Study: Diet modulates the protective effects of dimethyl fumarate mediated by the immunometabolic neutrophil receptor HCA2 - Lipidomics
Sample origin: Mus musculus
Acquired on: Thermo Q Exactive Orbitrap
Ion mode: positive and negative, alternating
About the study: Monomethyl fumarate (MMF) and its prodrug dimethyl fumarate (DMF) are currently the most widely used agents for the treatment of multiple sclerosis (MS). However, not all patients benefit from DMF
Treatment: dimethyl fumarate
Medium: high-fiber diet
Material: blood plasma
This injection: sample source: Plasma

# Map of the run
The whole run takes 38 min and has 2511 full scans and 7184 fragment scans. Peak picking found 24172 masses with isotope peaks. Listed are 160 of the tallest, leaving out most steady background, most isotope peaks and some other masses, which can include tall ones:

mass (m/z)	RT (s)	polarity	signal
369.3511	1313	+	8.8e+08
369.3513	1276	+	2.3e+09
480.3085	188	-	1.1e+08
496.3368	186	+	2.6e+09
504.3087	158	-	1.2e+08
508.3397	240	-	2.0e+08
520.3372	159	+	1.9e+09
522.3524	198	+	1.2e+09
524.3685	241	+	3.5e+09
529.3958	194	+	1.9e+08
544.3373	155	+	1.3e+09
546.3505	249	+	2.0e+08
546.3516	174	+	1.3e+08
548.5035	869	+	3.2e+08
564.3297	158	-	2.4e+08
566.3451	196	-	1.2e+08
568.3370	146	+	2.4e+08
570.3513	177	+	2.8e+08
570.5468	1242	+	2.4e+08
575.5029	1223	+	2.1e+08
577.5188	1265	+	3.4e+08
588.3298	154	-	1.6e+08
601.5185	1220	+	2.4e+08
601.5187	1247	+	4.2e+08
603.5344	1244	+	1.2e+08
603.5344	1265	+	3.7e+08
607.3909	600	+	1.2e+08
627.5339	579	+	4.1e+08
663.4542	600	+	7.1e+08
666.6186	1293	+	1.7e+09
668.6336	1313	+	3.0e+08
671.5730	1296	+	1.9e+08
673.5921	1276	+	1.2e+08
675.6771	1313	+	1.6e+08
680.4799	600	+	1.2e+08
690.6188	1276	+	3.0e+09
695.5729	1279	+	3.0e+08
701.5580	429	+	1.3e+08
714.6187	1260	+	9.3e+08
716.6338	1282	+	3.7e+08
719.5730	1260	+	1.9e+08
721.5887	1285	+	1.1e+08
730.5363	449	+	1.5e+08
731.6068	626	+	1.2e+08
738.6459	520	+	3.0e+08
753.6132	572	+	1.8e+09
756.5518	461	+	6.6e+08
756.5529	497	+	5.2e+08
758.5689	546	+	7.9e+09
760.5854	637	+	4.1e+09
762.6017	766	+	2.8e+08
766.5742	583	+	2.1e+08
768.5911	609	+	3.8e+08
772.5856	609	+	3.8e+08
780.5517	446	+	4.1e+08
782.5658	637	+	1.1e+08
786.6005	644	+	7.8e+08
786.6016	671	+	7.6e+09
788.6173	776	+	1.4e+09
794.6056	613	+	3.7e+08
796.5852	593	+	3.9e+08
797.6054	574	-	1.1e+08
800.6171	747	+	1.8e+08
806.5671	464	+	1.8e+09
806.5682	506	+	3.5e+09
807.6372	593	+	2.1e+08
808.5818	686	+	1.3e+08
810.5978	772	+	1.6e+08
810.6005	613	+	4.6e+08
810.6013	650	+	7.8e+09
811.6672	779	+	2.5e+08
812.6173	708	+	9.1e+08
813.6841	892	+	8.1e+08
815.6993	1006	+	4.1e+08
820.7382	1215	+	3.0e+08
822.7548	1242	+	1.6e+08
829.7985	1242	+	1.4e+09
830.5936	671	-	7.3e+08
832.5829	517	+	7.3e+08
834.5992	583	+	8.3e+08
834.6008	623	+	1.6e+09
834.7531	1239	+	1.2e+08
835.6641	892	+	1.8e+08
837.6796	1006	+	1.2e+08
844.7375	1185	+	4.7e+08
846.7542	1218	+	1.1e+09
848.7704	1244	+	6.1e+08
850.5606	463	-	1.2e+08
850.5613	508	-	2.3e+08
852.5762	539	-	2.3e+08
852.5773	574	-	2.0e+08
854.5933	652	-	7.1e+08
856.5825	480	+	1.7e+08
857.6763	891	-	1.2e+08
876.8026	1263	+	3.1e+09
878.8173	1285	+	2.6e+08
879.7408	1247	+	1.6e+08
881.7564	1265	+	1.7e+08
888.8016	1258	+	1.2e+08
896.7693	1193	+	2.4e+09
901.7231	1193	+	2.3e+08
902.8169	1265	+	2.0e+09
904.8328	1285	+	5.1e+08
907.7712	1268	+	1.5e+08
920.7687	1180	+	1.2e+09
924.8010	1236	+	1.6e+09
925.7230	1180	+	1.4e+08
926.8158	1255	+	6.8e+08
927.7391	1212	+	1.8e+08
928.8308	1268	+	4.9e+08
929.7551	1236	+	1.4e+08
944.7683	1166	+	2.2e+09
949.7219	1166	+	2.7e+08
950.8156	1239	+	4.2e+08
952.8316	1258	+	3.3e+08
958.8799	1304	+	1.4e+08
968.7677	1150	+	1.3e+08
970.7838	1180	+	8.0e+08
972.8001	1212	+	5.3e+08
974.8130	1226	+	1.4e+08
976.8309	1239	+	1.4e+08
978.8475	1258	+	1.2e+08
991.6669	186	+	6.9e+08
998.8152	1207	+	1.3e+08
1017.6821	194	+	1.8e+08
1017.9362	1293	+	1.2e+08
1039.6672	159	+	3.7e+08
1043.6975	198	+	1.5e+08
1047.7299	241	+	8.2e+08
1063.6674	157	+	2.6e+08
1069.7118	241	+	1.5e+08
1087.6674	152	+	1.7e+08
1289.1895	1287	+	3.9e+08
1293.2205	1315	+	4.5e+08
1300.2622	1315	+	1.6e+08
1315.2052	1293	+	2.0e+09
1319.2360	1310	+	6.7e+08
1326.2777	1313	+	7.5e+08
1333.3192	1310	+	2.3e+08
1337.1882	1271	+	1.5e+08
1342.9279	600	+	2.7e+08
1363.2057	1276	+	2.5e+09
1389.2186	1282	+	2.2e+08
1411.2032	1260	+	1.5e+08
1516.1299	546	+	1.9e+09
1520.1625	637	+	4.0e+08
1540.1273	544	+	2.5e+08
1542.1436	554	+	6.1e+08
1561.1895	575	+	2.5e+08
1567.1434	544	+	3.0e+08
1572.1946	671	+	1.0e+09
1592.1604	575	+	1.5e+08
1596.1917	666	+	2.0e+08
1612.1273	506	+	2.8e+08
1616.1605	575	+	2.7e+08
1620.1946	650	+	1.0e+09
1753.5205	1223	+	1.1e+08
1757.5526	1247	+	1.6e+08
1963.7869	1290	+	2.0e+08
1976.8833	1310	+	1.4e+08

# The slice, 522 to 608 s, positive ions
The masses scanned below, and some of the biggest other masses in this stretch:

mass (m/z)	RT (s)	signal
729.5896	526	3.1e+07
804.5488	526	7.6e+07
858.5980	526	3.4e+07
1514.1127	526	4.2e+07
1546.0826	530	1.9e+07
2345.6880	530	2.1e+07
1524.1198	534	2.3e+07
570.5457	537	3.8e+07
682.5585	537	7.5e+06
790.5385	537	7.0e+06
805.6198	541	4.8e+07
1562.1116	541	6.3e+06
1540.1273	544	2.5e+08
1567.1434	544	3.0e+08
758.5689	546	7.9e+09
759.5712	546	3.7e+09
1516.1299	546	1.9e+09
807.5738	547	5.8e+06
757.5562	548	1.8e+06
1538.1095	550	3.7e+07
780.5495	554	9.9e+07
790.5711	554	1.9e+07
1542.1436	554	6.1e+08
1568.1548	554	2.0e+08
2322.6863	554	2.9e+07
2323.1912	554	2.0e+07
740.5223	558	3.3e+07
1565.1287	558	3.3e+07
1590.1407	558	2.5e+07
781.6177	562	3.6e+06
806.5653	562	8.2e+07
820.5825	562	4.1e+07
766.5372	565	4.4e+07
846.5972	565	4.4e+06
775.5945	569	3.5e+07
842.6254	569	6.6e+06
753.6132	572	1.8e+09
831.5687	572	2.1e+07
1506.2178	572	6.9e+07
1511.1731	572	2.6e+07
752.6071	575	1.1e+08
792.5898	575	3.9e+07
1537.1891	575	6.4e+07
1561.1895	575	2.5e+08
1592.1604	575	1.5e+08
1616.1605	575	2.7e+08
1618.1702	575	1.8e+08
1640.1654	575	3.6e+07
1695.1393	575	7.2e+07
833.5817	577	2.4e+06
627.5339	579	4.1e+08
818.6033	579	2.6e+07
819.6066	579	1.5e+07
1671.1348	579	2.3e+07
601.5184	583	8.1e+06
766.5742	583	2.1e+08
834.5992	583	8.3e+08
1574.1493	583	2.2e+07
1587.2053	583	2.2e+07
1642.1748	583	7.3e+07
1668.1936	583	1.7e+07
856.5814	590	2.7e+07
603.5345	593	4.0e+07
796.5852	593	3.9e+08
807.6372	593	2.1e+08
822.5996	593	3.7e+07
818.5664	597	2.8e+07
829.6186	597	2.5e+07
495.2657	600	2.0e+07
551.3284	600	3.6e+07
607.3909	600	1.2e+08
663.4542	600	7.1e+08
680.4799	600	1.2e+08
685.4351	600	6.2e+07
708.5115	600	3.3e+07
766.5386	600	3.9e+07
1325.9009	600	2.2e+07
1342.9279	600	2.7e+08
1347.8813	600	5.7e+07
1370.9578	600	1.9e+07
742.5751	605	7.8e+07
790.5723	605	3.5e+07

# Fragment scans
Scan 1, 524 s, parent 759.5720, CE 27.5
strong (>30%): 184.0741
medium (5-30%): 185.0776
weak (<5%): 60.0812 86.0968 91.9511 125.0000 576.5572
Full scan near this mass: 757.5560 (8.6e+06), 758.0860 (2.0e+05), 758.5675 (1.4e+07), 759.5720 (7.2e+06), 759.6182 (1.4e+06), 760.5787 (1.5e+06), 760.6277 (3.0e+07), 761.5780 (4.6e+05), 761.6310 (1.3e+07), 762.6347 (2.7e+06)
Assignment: Likely the lipid PC 34:2 (C42H80NO8P, [M+H]+). The selected precursor is its M+1 isotope peak. Estimated probability 0.89.

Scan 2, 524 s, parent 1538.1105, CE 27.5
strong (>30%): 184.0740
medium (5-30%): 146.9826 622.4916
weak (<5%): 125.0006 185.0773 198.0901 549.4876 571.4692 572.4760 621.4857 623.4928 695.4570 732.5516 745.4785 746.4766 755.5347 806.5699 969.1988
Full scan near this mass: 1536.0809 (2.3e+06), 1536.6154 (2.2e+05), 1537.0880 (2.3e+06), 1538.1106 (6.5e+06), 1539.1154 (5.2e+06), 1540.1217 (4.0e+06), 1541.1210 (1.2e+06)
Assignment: Lipid PC 34:2 (C42H80NO8P, [2M+Na]+); chains and positions are not fixed. Another ion of the same compound would help confirm this. Estimated probability 0.92.
Peaks:
  146.9826 C2H5NaO4P+

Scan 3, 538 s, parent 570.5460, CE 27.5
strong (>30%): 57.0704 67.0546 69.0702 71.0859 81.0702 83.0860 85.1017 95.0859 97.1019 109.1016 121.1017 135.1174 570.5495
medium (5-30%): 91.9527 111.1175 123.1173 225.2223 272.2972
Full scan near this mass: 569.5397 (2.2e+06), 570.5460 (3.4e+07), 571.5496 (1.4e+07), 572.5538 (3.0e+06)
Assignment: Candidate ion formulas, none certain: C35H72NO4+, score 0.88. If C35H72NO4+: peaks explained: 272.2972 C17H38NO+, 225.2223 C15H29O+, 135.1174 C10H15+, 123.1173 C9H15+, 121.1017 C9H13+, 111.1175 C8H15+, 109.1016 C8H13+, 97.1019 C7H13+, 95.0859 C7H11+, 85.1017 C6H13+, 83.0860 C6H11+, 81.0702 C6H9+, 71.0859 C5H11+, 69.0702 C5H9+, 67.0546 C5H7+, 57.0704 C4H9+.

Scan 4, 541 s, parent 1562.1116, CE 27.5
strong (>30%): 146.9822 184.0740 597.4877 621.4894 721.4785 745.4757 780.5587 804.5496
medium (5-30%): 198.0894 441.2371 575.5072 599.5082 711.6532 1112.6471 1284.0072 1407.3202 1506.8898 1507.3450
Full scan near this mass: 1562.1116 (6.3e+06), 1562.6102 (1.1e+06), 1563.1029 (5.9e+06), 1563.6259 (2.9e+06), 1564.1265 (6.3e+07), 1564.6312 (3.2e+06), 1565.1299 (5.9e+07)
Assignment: Best ion formula, uncertain: C86H160N2NaO16P2+. Another ion of the same compound would help confirm this. Much of the strong signal is not assigned to this ion.

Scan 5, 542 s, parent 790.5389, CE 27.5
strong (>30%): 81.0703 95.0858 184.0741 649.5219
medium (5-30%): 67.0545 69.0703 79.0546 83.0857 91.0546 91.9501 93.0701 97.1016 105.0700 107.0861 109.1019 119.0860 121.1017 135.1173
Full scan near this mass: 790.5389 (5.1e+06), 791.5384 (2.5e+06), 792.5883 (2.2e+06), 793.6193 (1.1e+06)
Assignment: Composition C45H77NO8P+; not identified further. Estimated probability 1.00. Class: Glycerophospholipids.
Peaks:
  67.0545 C5H7+
  69.0703 C5H9+
  79.0546 C6H7+
  81.0703 C6H9+
  83.0857 C6H11+
  91.0546 C7H7+
  93.0701 C7H9+
  95.0858 C7H11+
  97.1016 C7H13+
  105.0700 C8H9+
  107.0861 C8H11+
  109.1019 C8H13+
  119.0860 C9H11+
  121.1017 C9H13+
  135.1173 C10H15+
  184.0741 C5H15NO4P+
  649.5219 C43H69O4+

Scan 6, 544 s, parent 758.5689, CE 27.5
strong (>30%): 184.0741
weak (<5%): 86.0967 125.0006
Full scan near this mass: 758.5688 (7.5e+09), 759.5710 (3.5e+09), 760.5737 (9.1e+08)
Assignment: This mass peaks at the same time as that of scan 2, and together they fit one molecule, C42H80NO8P, as [2M+Na]+ there and [M+H]+ here. Lipid PC 34:2 (C42H80NO8P, [M+H]+); chains and positions are not fixed. Estimated probability 0.99.
Peaks:
  184.0741 C5H15NO4P+

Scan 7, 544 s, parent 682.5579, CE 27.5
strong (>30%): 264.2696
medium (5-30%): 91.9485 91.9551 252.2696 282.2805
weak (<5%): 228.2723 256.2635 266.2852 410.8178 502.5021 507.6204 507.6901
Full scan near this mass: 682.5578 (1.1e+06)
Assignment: Likely the lipid HexCer 34:1;O2 (C40H77NO8, [M+H-H2O]+). Estimated probability 0.79.
Peaks:
  252.2696 C17H34N+
  264.2696 C18H34N+
  282.2805 C18H36NO+

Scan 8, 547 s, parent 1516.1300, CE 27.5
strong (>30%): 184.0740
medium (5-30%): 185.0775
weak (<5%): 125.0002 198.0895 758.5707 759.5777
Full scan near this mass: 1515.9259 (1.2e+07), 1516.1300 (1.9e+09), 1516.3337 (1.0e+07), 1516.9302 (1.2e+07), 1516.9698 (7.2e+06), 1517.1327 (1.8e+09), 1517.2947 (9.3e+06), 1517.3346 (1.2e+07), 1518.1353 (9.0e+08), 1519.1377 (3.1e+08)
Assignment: This mass peaks at the same time as that of scan 2, and the two masses fit one molecule, C42H80NO8P, as [2M+Na]+ there and [2M+H]+ here. Lipid PC 34:2 (C42H80NO8P, [2M+H]+); chains and positions are not fixed. Another ion of the same compound would help confirm this. Estimated probability 0.92.
Peaks:
  184.0740 C5H15NO4P+

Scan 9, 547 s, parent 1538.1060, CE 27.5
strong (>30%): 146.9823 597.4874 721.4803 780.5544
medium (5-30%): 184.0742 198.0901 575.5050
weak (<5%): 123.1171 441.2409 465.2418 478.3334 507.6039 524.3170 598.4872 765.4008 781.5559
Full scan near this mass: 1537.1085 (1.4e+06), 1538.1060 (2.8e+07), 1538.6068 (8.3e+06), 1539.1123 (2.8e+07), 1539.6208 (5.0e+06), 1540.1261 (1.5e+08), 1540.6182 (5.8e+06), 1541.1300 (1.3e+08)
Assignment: Composition C84H160N2NaO16P2+; not identified further. Another ion of the same compound would help confirm this. Much of the strong signal is not assigned to this ion.

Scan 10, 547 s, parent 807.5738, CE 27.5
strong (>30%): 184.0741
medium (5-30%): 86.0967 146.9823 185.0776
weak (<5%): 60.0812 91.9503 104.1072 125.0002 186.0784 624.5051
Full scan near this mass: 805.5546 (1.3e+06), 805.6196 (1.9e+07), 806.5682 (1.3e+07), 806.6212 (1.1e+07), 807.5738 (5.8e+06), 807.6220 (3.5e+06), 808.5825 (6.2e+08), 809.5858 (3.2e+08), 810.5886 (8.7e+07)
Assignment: Lipid PC 38:6 (C46H80NO8P, [M+H]+); chains and positions are not fixed. The selected precursor is its M+1 isotope peak. Estimated probability 0.91.

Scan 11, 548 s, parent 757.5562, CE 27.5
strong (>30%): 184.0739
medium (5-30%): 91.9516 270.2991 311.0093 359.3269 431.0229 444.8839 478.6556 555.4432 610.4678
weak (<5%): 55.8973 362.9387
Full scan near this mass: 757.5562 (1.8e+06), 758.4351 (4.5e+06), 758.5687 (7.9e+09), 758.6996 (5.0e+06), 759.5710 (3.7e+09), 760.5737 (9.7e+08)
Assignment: Likely the lipid PC 34:3 (C42H78NO8P, [M+H]+). The selected precursor is its M+1 isotope peak. Estimated probability 0.71. The spectrum may be mixed.

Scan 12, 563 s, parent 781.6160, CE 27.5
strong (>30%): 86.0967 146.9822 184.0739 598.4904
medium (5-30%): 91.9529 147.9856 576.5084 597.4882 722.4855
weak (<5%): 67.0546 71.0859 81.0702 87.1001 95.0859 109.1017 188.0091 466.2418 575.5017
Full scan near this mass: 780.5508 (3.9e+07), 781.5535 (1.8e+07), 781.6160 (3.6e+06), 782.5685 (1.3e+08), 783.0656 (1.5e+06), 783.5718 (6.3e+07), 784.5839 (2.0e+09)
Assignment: Composition C45H86N2O6P+; not identified further. The spectrum may be mixed.

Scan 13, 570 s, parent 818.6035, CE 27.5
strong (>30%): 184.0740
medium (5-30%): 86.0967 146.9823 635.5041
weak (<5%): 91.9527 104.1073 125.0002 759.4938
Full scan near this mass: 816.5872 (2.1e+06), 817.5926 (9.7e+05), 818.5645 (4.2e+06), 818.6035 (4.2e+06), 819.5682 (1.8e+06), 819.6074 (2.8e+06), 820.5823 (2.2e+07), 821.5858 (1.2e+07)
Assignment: Likely formula C48H84NO7P ([M+H]+, ion C48H85NO7P+). Estimated probability 0.87.
Peaks:
  86.0967 C5H12N+
  184.0740 C5H15NO4P+

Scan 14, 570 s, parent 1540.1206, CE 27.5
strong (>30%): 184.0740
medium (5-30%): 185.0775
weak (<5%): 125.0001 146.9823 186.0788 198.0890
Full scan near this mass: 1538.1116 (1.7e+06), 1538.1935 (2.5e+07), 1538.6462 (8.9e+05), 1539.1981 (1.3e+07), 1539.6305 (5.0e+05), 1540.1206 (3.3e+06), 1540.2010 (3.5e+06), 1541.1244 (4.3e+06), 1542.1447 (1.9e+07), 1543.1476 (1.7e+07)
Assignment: Best ion formula, uncertain: C86H161N2O16P2+. Another ion of the same compound would help confirm this. Estimated probability 0.73. The spectrum may be mixed.
Peaks:
  125.0001 C2H6O4P+
  184.0740 C5H15NO4P+

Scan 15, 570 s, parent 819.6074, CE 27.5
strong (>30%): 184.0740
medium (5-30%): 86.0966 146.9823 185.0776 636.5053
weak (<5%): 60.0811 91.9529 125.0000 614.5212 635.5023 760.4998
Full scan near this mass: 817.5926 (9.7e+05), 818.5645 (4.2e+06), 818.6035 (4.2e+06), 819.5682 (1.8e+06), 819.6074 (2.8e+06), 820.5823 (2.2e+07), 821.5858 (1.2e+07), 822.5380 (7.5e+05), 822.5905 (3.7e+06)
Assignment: Best ion formula, uncertain: C48H85NO7P+. The selected precursor is its M+1 isotope peak. Estimated probability 0.52.

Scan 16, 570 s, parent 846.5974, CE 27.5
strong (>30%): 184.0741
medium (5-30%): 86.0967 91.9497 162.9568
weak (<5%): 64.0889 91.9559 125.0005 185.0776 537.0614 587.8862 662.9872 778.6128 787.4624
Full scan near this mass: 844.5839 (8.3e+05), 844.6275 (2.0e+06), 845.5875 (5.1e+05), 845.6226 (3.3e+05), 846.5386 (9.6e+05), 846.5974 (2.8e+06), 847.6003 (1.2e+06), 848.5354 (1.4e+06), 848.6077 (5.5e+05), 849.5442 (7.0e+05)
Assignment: Best ion formula, uncertain: C49H85NO8P+. Estimated probability 0.82.
Peaks:
  86.0967 C5H12N+
  184.0741 C5H15NO4P+

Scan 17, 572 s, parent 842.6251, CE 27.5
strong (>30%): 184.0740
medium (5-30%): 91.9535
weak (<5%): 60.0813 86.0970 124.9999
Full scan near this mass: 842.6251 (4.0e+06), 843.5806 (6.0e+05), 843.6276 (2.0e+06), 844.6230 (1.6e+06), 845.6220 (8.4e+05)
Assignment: Best ion formula, uncertain: C47H89NO9P+.
Peaks:
  184.0740 C5H15NO4P+

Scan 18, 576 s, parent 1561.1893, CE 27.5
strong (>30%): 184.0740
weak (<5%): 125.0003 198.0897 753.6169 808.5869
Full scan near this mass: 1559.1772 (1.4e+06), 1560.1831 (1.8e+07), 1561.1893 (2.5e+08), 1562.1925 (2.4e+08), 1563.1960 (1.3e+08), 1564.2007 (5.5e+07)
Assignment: Best ion formula, uncertain: C86H168N3O16P2+.
Peaks:
  184.0740 C5H15NO4P+

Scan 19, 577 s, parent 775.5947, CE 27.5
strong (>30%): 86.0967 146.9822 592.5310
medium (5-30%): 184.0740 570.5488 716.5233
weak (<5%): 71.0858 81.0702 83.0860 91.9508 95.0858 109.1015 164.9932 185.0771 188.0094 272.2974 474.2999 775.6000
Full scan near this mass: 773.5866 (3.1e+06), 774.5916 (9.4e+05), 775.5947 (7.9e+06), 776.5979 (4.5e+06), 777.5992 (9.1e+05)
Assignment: Composition C42H84N2O8P+; not identified further. Another ion of the same compound would help confirm this. Much of the strong signal is not assigned to this ion.

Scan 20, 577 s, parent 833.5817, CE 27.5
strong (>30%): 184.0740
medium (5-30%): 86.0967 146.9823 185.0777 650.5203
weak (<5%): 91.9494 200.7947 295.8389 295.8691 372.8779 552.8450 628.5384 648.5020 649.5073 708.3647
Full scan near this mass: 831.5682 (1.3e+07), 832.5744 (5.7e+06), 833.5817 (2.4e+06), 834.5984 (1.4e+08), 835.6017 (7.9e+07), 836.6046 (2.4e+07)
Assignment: Composition C46H84NNaO8P+; not identified further. The selected precursor is its M+1 isotope peak. Estimated probability 0.91.

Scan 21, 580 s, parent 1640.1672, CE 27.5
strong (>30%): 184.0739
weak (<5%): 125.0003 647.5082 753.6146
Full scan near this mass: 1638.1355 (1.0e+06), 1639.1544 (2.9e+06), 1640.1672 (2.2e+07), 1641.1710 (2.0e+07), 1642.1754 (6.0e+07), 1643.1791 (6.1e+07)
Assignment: Best ion formula, uncertain: C94H165N2O16P2+.
Peaks:
  184.0739 C5H15NO4P+

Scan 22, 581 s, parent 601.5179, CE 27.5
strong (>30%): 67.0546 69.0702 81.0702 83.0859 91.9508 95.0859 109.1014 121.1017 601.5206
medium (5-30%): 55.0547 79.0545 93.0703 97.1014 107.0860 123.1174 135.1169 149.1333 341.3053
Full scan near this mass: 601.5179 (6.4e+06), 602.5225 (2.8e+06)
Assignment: Likely formula C39H70O5 ([M+H-H2O]+, ion C39H69O4+). Estimated probability 0.90. Class: Glycerolipids.
Peaks:
  55.0547 C4H7+
  67.0546 C5H7+
  69.0702 C5H9+
  79.0545 C6H7+
  81.0702 C6H9+
  83.0859 C6H11+
  93.0703 C7H9+
  95.0859 C7H11+
  97.1014 C7H13+
  107.0860 C8H11+
  109.1014 C8H13+
  121.1017 C9H13+
  123.1174 C9H15+
  135.1169 C10H15+
  149.1333 C11H17+
  341.3053 C21H41O3+
  601.5206 C39H69O4+ precursor

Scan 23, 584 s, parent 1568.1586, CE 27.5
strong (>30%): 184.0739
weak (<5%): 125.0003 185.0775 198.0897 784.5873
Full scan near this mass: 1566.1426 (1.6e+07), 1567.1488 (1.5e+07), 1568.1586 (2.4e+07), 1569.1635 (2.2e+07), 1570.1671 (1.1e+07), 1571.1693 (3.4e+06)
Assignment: Lipid PC 36:3 (C44H82NO8P, [2M+H]+); chains and positions are not fixed. Another ion of the same compound would help confirm this. Estimated probability 0.91.
Peaks:
  184.0739 C5H15NO4P+

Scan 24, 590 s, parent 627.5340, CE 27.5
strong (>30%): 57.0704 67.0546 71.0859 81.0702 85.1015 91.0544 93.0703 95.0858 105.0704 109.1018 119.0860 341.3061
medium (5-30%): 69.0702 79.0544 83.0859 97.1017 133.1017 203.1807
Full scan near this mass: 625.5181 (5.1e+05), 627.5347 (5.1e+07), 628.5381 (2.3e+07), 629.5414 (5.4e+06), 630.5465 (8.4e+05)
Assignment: Best ion formula, uncertain: C41H71O4+. Estimated probability 0.51.
Peaks:
  57.0704 C4H9+
  67.0546 C5H7+
  69.0702 C5H9+
  71.0859 C5H11+
  79.0544 C6H7+
  81.0702 C6H9+
  83.0859 C6H11+
  85.1015 C6H13+
  91.0544 C7H7+
  93.0703 C7H9+
  95.0858 C7H11+
  97.1017 C7H13+
  105.0704 C8H9+
  109.1018 C8H13+
  119.0860 C9H11+
  133.1017 C10H13+
  203.1807 C15H23+
  341.3061 C21H41O3+

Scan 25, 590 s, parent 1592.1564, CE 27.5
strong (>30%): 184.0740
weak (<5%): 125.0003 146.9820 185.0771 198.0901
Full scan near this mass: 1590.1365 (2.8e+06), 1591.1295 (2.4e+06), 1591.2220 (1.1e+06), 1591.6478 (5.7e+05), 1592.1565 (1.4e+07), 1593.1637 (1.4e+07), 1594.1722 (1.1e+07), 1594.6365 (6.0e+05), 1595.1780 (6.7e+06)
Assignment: Best ion formula, uncertain: C90H165N2O16P2+.
Peaks:
  184.0740 C5H15NO4P+

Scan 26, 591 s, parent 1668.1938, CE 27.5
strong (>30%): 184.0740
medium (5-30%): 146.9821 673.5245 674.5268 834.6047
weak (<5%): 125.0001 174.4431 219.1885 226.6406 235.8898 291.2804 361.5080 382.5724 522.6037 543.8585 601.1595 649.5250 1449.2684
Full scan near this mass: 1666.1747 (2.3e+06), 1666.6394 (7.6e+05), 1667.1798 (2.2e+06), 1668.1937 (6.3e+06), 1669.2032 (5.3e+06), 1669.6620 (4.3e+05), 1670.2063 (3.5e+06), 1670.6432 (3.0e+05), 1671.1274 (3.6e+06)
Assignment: Lipid PC 40:6 (C48H84NO8P, [2M+H]+); chains and positions are not fixed. Another ion of the same compound would help confirm this. Estimated probability 0.91.
Peaks:
  184.0740 C5H15NO4P+

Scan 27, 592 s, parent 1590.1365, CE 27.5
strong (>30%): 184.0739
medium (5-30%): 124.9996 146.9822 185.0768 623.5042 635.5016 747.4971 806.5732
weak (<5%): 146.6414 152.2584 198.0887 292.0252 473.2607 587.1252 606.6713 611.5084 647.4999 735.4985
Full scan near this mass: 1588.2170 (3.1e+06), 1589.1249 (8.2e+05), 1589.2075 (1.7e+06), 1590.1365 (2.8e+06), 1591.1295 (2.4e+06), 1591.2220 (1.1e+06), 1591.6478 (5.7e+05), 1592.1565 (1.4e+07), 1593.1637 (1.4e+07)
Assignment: Tentatively the lipid PC 36:3 (C44H82NO8P, [2M+Na]+). Another ion of the same compound would help confirm this. Estimated probability 0.67.
Peaks:
  146.9822 C2H5NaO4P+

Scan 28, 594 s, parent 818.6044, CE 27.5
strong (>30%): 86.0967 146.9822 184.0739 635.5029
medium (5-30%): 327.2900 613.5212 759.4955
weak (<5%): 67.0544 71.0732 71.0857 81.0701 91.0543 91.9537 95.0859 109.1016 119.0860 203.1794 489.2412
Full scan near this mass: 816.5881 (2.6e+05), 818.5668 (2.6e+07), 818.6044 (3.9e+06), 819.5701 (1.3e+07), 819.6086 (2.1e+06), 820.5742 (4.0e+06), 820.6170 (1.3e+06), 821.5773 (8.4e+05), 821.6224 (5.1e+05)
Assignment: Likely the lipid PC O-40:7 (C48H84NO7P, [M+H]+). Estimated probability 0.77. The spectrum may be mixed.
Peaks:
  86.0967 C5H12N+
  184.0739 C5H15NO4P+
  327.2900 C20H39O3+
  613.5212 C40H69O4+

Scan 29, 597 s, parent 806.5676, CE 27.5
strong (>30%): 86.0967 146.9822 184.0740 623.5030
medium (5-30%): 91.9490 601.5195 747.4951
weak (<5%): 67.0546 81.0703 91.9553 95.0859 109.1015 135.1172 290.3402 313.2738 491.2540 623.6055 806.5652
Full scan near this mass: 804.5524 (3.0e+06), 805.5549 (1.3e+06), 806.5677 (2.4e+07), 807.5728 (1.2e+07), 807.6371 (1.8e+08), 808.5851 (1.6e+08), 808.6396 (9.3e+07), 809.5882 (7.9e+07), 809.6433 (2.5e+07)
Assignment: Elutes with scan 27, and together they fit one molecule, C44H82NO8P, as [2M+Na]+ there and [M+Na]+ here. So this ion is probably C44H82NNaO8P+.
Peaks:
  86.0967 C5H12N+
  146.9822 C2H5NaO4P+
  747.4951 C41H73NaO8P+ (loss of C3H9N)
  806.5652 C44H82NNaO8P+ precursor

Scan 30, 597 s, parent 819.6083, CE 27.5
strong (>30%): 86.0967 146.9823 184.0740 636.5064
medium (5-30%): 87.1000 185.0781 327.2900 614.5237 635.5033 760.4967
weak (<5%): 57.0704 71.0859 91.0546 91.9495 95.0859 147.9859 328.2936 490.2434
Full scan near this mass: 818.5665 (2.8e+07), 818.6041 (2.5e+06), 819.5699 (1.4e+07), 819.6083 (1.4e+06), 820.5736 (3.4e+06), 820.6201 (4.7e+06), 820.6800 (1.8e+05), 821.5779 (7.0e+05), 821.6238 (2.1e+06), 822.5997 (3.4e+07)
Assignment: Tentatively the lipid PC O-40:7 (C48H84NO7P, [M+H]+). The selected precursor is its M+1 isotope peak. Estimated probability 0.63. The spectrum may be mixed.

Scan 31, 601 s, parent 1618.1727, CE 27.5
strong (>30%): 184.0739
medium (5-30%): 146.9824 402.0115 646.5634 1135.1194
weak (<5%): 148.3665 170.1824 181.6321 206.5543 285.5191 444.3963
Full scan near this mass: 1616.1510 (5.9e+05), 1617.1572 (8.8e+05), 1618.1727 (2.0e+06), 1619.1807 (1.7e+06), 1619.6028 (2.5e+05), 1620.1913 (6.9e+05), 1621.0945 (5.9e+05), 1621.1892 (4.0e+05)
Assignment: Best ion formula, uncertain: C90H168N2NaO16P2+.
Peaks:
  146.9824 C2H5NaO4P+

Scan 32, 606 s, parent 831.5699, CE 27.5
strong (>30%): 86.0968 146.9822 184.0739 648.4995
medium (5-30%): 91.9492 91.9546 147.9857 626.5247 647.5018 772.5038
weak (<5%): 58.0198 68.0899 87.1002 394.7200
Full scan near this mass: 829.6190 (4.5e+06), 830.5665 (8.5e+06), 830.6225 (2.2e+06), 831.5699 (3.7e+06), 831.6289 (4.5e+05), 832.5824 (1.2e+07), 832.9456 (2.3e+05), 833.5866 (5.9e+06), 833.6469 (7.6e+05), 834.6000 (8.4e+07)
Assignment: Likely the lipid PC 38:5 (C46H82NO8P, [M+Na]+). The selected precursor is its M+1 isotope peak. Estimated probability 0.73.

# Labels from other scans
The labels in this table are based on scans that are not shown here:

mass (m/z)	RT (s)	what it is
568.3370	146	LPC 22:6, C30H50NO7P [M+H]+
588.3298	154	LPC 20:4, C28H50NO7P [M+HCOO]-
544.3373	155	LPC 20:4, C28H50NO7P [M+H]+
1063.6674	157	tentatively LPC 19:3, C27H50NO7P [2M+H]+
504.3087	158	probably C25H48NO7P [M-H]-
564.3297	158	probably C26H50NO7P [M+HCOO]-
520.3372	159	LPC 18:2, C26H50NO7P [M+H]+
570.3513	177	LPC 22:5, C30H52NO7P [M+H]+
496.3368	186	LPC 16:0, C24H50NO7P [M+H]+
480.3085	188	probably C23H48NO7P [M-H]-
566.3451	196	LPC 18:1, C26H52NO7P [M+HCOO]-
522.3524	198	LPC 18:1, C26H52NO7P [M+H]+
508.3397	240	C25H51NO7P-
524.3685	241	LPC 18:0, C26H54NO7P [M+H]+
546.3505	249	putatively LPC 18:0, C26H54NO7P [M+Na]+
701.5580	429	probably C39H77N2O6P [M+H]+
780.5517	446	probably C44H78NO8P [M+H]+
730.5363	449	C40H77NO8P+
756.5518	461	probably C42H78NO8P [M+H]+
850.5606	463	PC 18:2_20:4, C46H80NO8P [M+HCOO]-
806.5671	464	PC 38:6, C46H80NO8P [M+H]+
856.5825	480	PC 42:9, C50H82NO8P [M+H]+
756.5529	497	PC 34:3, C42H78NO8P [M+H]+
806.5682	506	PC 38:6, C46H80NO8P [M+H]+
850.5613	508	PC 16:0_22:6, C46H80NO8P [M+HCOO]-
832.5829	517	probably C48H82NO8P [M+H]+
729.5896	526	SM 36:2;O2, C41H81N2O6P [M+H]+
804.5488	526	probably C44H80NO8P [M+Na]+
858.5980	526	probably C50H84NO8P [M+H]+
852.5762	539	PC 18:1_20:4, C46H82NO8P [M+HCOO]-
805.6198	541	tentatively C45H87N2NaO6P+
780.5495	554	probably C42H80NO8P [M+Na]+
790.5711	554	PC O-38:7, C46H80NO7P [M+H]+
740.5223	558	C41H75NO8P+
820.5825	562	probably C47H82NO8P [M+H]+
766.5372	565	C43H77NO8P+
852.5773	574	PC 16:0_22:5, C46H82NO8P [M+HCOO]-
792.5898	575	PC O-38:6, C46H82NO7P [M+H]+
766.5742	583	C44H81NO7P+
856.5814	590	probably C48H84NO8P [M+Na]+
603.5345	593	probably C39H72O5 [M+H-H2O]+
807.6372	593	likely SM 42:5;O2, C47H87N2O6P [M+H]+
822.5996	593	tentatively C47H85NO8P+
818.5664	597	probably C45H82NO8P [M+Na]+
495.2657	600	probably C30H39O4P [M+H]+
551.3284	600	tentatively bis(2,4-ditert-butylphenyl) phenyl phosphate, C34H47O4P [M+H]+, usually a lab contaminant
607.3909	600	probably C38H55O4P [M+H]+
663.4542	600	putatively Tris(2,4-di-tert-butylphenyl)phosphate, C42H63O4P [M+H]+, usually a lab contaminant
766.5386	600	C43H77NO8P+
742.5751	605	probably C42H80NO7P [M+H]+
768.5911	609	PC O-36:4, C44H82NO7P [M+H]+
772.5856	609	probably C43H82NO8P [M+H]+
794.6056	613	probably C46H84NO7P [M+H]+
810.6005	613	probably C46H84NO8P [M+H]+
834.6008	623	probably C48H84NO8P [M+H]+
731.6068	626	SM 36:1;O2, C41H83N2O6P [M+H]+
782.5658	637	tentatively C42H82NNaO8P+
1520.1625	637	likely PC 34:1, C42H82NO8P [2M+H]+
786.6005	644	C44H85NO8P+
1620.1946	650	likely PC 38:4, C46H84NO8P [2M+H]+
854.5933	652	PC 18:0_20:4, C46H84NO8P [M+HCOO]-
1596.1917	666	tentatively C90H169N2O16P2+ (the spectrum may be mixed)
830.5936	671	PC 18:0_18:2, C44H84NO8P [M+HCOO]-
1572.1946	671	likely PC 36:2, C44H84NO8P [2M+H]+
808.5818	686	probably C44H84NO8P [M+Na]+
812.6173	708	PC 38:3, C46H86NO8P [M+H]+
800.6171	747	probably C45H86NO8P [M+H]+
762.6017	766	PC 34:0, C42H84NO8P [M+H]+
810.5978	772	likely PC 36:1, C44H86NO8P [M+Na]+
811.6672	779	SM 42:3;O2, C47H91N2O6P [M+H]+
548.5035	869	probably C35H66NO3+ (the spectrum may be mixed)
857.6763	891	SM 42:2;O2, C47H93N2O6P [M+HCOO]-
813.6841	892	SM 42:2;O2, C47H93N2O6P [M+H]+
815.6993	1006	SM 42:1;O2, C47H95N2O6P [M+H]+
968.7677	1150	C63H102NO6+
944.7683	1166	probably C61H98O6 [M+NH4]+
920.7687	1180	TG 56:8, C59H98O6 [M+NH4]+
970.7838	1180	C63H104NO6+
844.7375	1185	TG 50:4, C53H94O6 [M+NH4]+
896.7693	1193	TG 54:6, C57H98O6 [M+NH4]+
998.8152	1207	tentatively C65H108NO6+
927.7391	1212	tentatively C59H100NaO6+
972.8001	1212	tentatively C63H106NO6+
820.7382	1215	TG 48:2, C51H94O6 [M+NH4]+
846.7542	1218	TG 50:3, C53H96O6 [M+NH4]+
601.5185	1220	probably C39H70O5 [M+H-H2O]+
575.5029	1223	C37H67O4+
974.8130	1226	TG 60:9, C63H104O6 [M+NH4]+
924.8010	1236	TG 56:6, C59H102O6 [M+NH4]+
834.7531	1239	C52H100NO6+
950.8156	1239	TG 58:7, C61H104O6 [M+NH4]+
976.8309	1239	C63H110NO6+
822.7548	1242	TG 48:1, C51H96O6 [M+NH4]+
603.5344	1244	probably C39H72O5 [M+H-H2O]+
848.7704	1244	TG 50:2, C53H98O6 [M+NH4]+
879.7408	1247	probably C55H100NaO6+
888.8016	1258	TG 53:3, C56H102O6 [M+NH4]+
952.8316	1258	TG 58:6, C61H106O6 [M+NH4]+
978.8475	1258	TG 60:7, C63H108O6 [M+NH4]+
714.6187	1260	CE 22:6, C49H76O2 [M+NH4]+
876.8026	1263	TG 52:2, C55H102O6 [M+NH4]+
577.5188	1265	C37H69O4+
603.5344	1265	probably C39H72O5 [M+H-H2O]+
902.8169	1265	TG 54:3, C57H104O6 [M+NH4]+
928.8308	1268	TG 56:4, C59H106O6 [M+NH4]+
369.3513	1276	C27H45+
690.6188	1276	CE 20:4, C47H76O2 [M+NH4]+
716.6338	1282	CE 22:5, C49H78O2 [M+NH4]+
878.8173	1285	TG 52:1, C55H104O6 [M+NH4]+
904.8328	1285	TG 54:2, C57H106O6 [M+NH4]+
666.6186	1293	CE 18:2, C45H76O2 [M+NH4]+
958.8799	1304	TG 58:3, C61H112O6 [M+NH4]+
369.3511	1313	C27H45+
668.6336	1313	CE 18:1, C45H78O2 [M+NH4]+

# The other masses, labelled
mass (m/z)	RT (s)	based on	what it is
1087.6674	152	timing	probably [2M+H]+ of the molecule that gives 544.3373 (LPC 20:4)
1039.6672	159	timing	probably [2M+H]+ of the molecule that gives 520.3372 (LPC 18:2)
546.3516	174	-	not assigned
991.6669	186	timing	probably [2M+H]+ of the molecule that gives 496.3368 (LPC 16:0)
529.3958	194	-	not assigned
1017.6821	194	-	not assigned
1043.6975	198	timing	probably [2M+H]+ of the molecule that gives 522.3524 (LPC 18:1)
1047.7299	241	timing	probably [2M+H]+ of the molecule that gives 524.3685 (LPC 18:0)
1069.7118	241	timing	probably [2M+Na]+ of the molecule that gives 524.3685 (LPC 18:0)
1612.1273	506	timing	probably [2M+H]+ of the molecule that gives 806.5682 (PC 38:6)
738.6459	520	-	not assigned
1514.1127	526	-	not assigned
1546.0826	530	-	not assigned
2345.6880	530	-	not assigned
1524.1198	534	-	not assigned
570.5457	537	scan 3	not assigned
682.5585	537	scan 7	likely HexCer 34:1;O2, C40H77NO8 [M+H-H2O]+
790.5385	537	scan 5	C45H77NO8P+
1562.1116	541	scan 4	tentatively C86H160N2NaO16P2+ (the spectrum may be mixed)
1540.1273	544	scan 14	tentatively C86H161N2O16P2+ (the spectrum may be mixed)
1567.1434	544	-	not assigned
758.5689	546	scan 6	PC 34:2, C42H80NO8P [M+H]+
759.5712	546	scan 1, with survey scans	probably an isotope peak of 758.5689
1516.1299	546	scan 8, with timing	probably [2M+H]+ of the molecule that gives 758.5689 (PC 34:2)
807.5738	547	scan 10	perhaps an isotope peak of C46H81NO8P+
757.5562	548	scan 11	perhaps an isotope peak of C42H79NO8P+
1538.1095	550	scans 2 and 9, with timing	probably [2M+Na]+ of the molecule that gives 758.5689 (PC 34:2)
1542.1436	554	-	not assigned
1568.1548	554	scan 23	likely PC 36:3, C44H82NO8P [2M+H]+
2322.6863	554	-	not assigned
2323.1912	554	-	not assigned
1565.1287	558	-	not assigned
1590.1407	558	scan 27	tentatively PC 36:3, C44H82NO8P [2M+Na]+
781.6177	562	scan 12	probably C45H86N2O6P+ (the spectrum may be mixed)
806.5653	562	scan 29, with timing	probably [M+Na]+ of the molecule that gives 1590.1407 (tentatively PC 36:3)
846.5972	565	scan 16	tentatively C49H85NO8P+
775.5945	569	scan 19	probably C42H84N2O8P+ (the spectrum may be mixed)
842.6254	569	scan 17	tentatively C47H89NO9P+
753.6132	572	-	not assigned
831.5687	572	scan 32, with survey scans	probably an isotope peak of 830.5653
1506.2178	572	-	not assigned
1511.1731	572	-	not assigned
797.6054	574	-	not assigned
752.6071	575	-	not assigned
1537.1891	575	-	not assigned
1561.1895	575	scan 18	tentatively C86H168N3O16P2+
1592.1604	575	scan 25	tentatively C90H165N2O16P2+
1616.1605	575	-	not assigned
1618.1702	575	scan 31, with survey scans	probably an isotope peak of 1616.1605, and not the ion that its scan alone suggests
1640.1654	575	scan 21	tentatively C94H165N2O16P2+
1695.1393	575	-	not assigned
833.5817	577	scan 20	perhaps an isotope peak of C46H84NNaO8P+
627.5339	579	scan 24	tentatively C41H71O4+
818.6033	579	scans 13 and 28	likely PC O-40:7, C48H84NO7P [M+H]+ (the spectrum may be mixed)
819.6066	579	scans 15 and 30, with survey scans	probably an isotope peak of 818.6033
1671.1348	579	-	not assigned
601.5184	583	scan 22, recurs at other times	probably C39H70O5 [M+H-H2O]+ (perhaps background, or a peak's tail)
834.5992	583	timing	probably [M+H]+ of the molecule that gives 1668.1936 (likely PC 40:6)
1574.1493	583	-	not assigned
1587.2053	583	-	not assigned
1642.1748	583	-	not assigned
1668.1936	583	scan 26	likely PC 40:6, C48H84NO8P [2M+H]+
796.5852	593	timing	probably [M+H]+ of the molecule that gives 818.5664 (C45H82NO8P)
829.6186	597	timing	probably [M+Na]+ of the molecule that gives 807.6372 (likely SM 42:5;O2)
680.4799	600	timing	probably [M+NH4]+ of the molecule that gives 663.4542 (putatively Tris(2,4-di-tert-butylphenyl)phosphate), usually a lab contaminant
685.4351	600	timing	probably [M+Na]+ of the molecule that gives 663.4542 (putatively Tris(2,4-di-tert-butylphenyl)phosphate), usually a lab contaminant
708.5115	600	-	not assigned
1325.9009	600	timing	probably [2M+H]+ of the molecule that gives 663.4542 (putatively Tris(2,4-di-tert-butylphenyl)phosphate), usually a lab contaminant
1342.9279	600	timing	probably [2M+NH4]+ of the molecule that gives 663.4542 (putatively Tris(2,4-di-tert-butylphenyl)phosphate), usually a lab contaminant
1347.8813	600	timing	probably [2M+Na]+ of the molecule that gives 663.4542 (putatively Tris(2,4-di-tert-butylphenyl)phosphate), usually a lab contaminant
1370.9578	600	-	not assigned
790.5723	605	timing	probably [M+Na]+ of the molecule that gives 768.5911 (PC O-36:4)
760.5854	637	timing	probably [M+H]+ of the molecule that gives 1520.1625 (likely PC 34:1)
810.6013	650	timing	probably [M+H]+ of the molecule that gives 1620.1946 (likely PC 38:4)
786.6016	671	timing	probably [M+H]+ of the molecule that gives 1572.1946 (likely PC 36:2)
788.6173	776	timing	probably [M+H]+ of the molecule that gives 810.5978 (likely PC 36:1)
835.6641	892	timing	probably [M+Na]+ of the molecule that gives 813.6841 (SM 42:2;O2)
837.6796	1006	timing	probably [M+Na]+ of the molecule that gives 815.6993 (SM 42:1;O2)
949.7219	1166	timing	probably [M+Na]+ of the molecule that gives 944.7683 (C61H98O6)
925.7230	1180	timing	probably [M+Na]+ of the molecule that gives 920.7687 (TG 56:8)
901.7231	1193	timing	probably [M+Na]+ of the molecule that gives 896.7693 (TG 54:6)
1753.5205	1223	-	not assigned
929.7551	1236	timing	probably [M+Na]+ of the molecule that gives 924.8010 (TG 56:6)
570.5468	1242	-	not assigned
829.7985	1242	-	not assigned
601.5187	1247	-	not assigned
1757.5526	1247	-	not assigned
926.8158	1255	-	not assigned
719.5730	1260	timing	probably [M+Na]+ of the molecule that gives 714.6187 (CE 22:6)
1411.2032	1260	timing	probably [2M+NH4]+ of the molecule that gives 714.6187 (CE 22:6)
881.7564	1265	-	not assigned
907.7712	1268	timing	probably [M+Na]+ of the molecule that gives 902.8169 (TG 54:3)
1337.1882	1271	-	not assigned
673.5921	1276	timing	probably [M+H]+ of the molecule that gives 690.6188 (CE 20:4)
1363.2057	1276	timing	probably [2M+NH4]+ of the molecule that gives 690.6188 (CE 20:4)
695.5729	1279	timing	probably [M+Na]+ of the molecule that gives 690.6188 (CE 20:4)
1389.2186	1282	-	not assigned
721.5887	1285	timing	probably [M+Na]+ of the molecule that gives 716.6338 (CE 22:5)
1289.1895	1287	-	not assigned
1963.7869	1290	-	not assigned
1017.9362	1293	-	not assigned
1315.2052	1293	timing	probably [2M+NH4]+ of the molecule that gives 666.6186 (CE 18:2)
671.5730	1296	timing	probably [M+Na]+ of the molecule that gives 666.6186 (CE 18:2)
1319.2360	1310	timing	probably [2M+NH4]+ of the molecule that gives 668.6336 (CE 18:1)
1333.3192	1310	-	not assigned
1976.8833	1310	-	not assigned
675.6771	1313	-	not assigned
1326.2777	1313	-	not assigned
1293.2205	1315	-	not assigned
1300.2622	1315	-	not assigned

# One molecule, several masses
- At 155 s, 2 masses probably come from one molecule, LPC 20:4 (C28H50NO7P): 544.3373 [M+H]+ and 1087.6674 [2M+H]+.
- At 159 s, 2 masses probably come from one molecule, LPC 18:2 (C26H50NO7P): 520.3372 [M+H]+ and 1039.6672 [2M+H]+.
- At 186 s, 2 masses probably come from one molecule, LPC 16:0 (C24H50NO7P): 496.3368 [M+H]+ and 991.6669 [2M+H]+.
- At 198 s, 2 masses probably come from one molecule, LPC 18:1 (C26H52NO7P): 522.3524 [M+H]+ and 1043.6975 [2M+H]+.
- At 241 s, 3 masses probably come from one molecule, LPC 18:0 (C26H54NO7P): 524.3685 [M+H]+, 1047.7299 [2M+H]+ and 1069.7118 [2M+Na]+.
- At 506 s, 2 masses probably come from one molecule, PC 38:6 (C46H80NO8P): 806.5682 [M+H]+ and 1612.1273 [2M+H]+.
- At 546 s, 3 masses probably come from one molecule, PC 34:2 (C42H80NO8P): 758.5689 [M+H]+, 1516.1299 [2M+H]+ and 1538.1095 [2M+Na]+.
- At 558 s, 2 masses probably come from one molecule, tentatively PC 36:3 (C44H82NO8P): 1590.1407 [2M+Na]+ and 806.5653 [M+Na]+.
- At 583 s, 2 masses probably come from one molecule, likely PC 40:6 (C48H84NO8P): 1668.1936 [2M+H]+ and 834.5992 [M+H]+.
- At 593 s, 2 masses probably come from one molecule, likely SM 42:5;O2 (C47H87N2O6P): 807.6372 [M+H]+ and 829.6186 [M+Na]+.
- At 597 s, 2 masses probably come from one molecule, C45H82NO8P: 818.5664 [M+Na]+ and 796.5852 [M+H]+.
- At 600 s, 6 masses probably come from one molecule, putatively Tris(2,4-di-tert-butylphenyl)phosphate (C42H63O4P), usually a lab contaminant: 663.4542 [M+H]+, 685.4351 [M+Na]+, 680.4799 [M+NH4]+, 1325.9009 [2M+H]+, 1347.8813 [2M+Na]+ and 1342.9279 [2M+NH4]+.
- At 609 s, 2 masses probably come from one molecule, PC O-36:4 (C44H82NO7P): 768.5911 [M+H]+ and 790.5723 [M+Na]+.
- At 637 s, 2 masses probably come from one molecule, likely PC 34:1 (C42H82NO8P): 1520.1625 [2M+H]+ and 760.5854 [M+H]+.
- At 650 s, 2 masses probably come from one molecule, likely PC 38:4 (C46H84NO8P): 1620.1946 [2M+H]+ and 810.6013 [M+H]+.
- At 671 s, 2 masses probably come from one molecule, likely PC 36:2 (C44H84NO8P): 1572.1946 [2M+H]+ and 786.6016 [M+H]+.
- At 772 s, 2 masses probably come from one molecule, likely PC 36:1 (C44H86NO8P): 810.5978 [M+Na]+ and 788.6173 [M+H]+.
- At 892 s, 2 masses probably come from one molecule, SM 42:2;O2 (C47H93N2O6P): 813.6841 [M+H]+ and 835.6641 [M+Na]+.
- At 1006 s, 2 masses probably come from one molecule, SM 42:1;O2 (C47H95N2O6P): 815.6993 [M+H]+ and 837.6796 [M+Na]+.
- At 1166 s, 2 masses probably come from one molecule, C61H98O6: 944.7683 [M+NH4]+ and 949.7219 [M+Na]+.
- At 1180 s, 2 masses probably come from one molecule, TG 56:8 (C59H98O6): 920.7687 [M+NH4]+ and 925.7230 [M+Na]+.
- At 1193 s, 2 masses probably come from one molecule, TG 54:6 (C57H98O6): 896.7693 [M+NH4]+ and 901.7231 [M+Na]+.
- At 1236 s, 2 masses probably come from one molecule, TG 56:6 (C59H102O6): 924.8010 [M+NH4]+ and 929.7551 [M+Na]+.
- At 1260 s, 3 masses probably come from one molecule, CE 22:6 (C49H76O2): 714.6187 [M+NH4]+, 719.5730 [M+Na]+ and 1411.2032 [2M+NH4]+.
- At 1265 s, 2 masses probably come from one molecule, TG 54:3 (C57H104O6): 902.8169 [M+NH4]+ and 907.7712 [M+Na]+.
- At 1276 s, 4 masses probably come from one molecule, CE 20:4 (C47H76O2): 690.6188 [M+NH4]+, 673.5921 [M+H]+, 695.5729 [M+Na]+ and 1363.2057 [2M+NH4]+.
- At 1282 s, 2 masses probably come from one molecule, CE 22:5 (C49H78O2): 716.6338 [M+NH4]+ and 721.5887 [M+Na]+.
- At 1293 s, 3 masses probably come from one molecule, CE 18:2 (C45H76O2): 666.6186 [M+NH4]+, 671.5730 [M+Na]+ and 1315.2052 [2M+NH4]+.
- At 1313 s, 2 masses probably come from one molecule, CE 18:1 (C45H78O2): 668.6336 [M+NH4]+ and 1319.2360 [2M+NH4]+.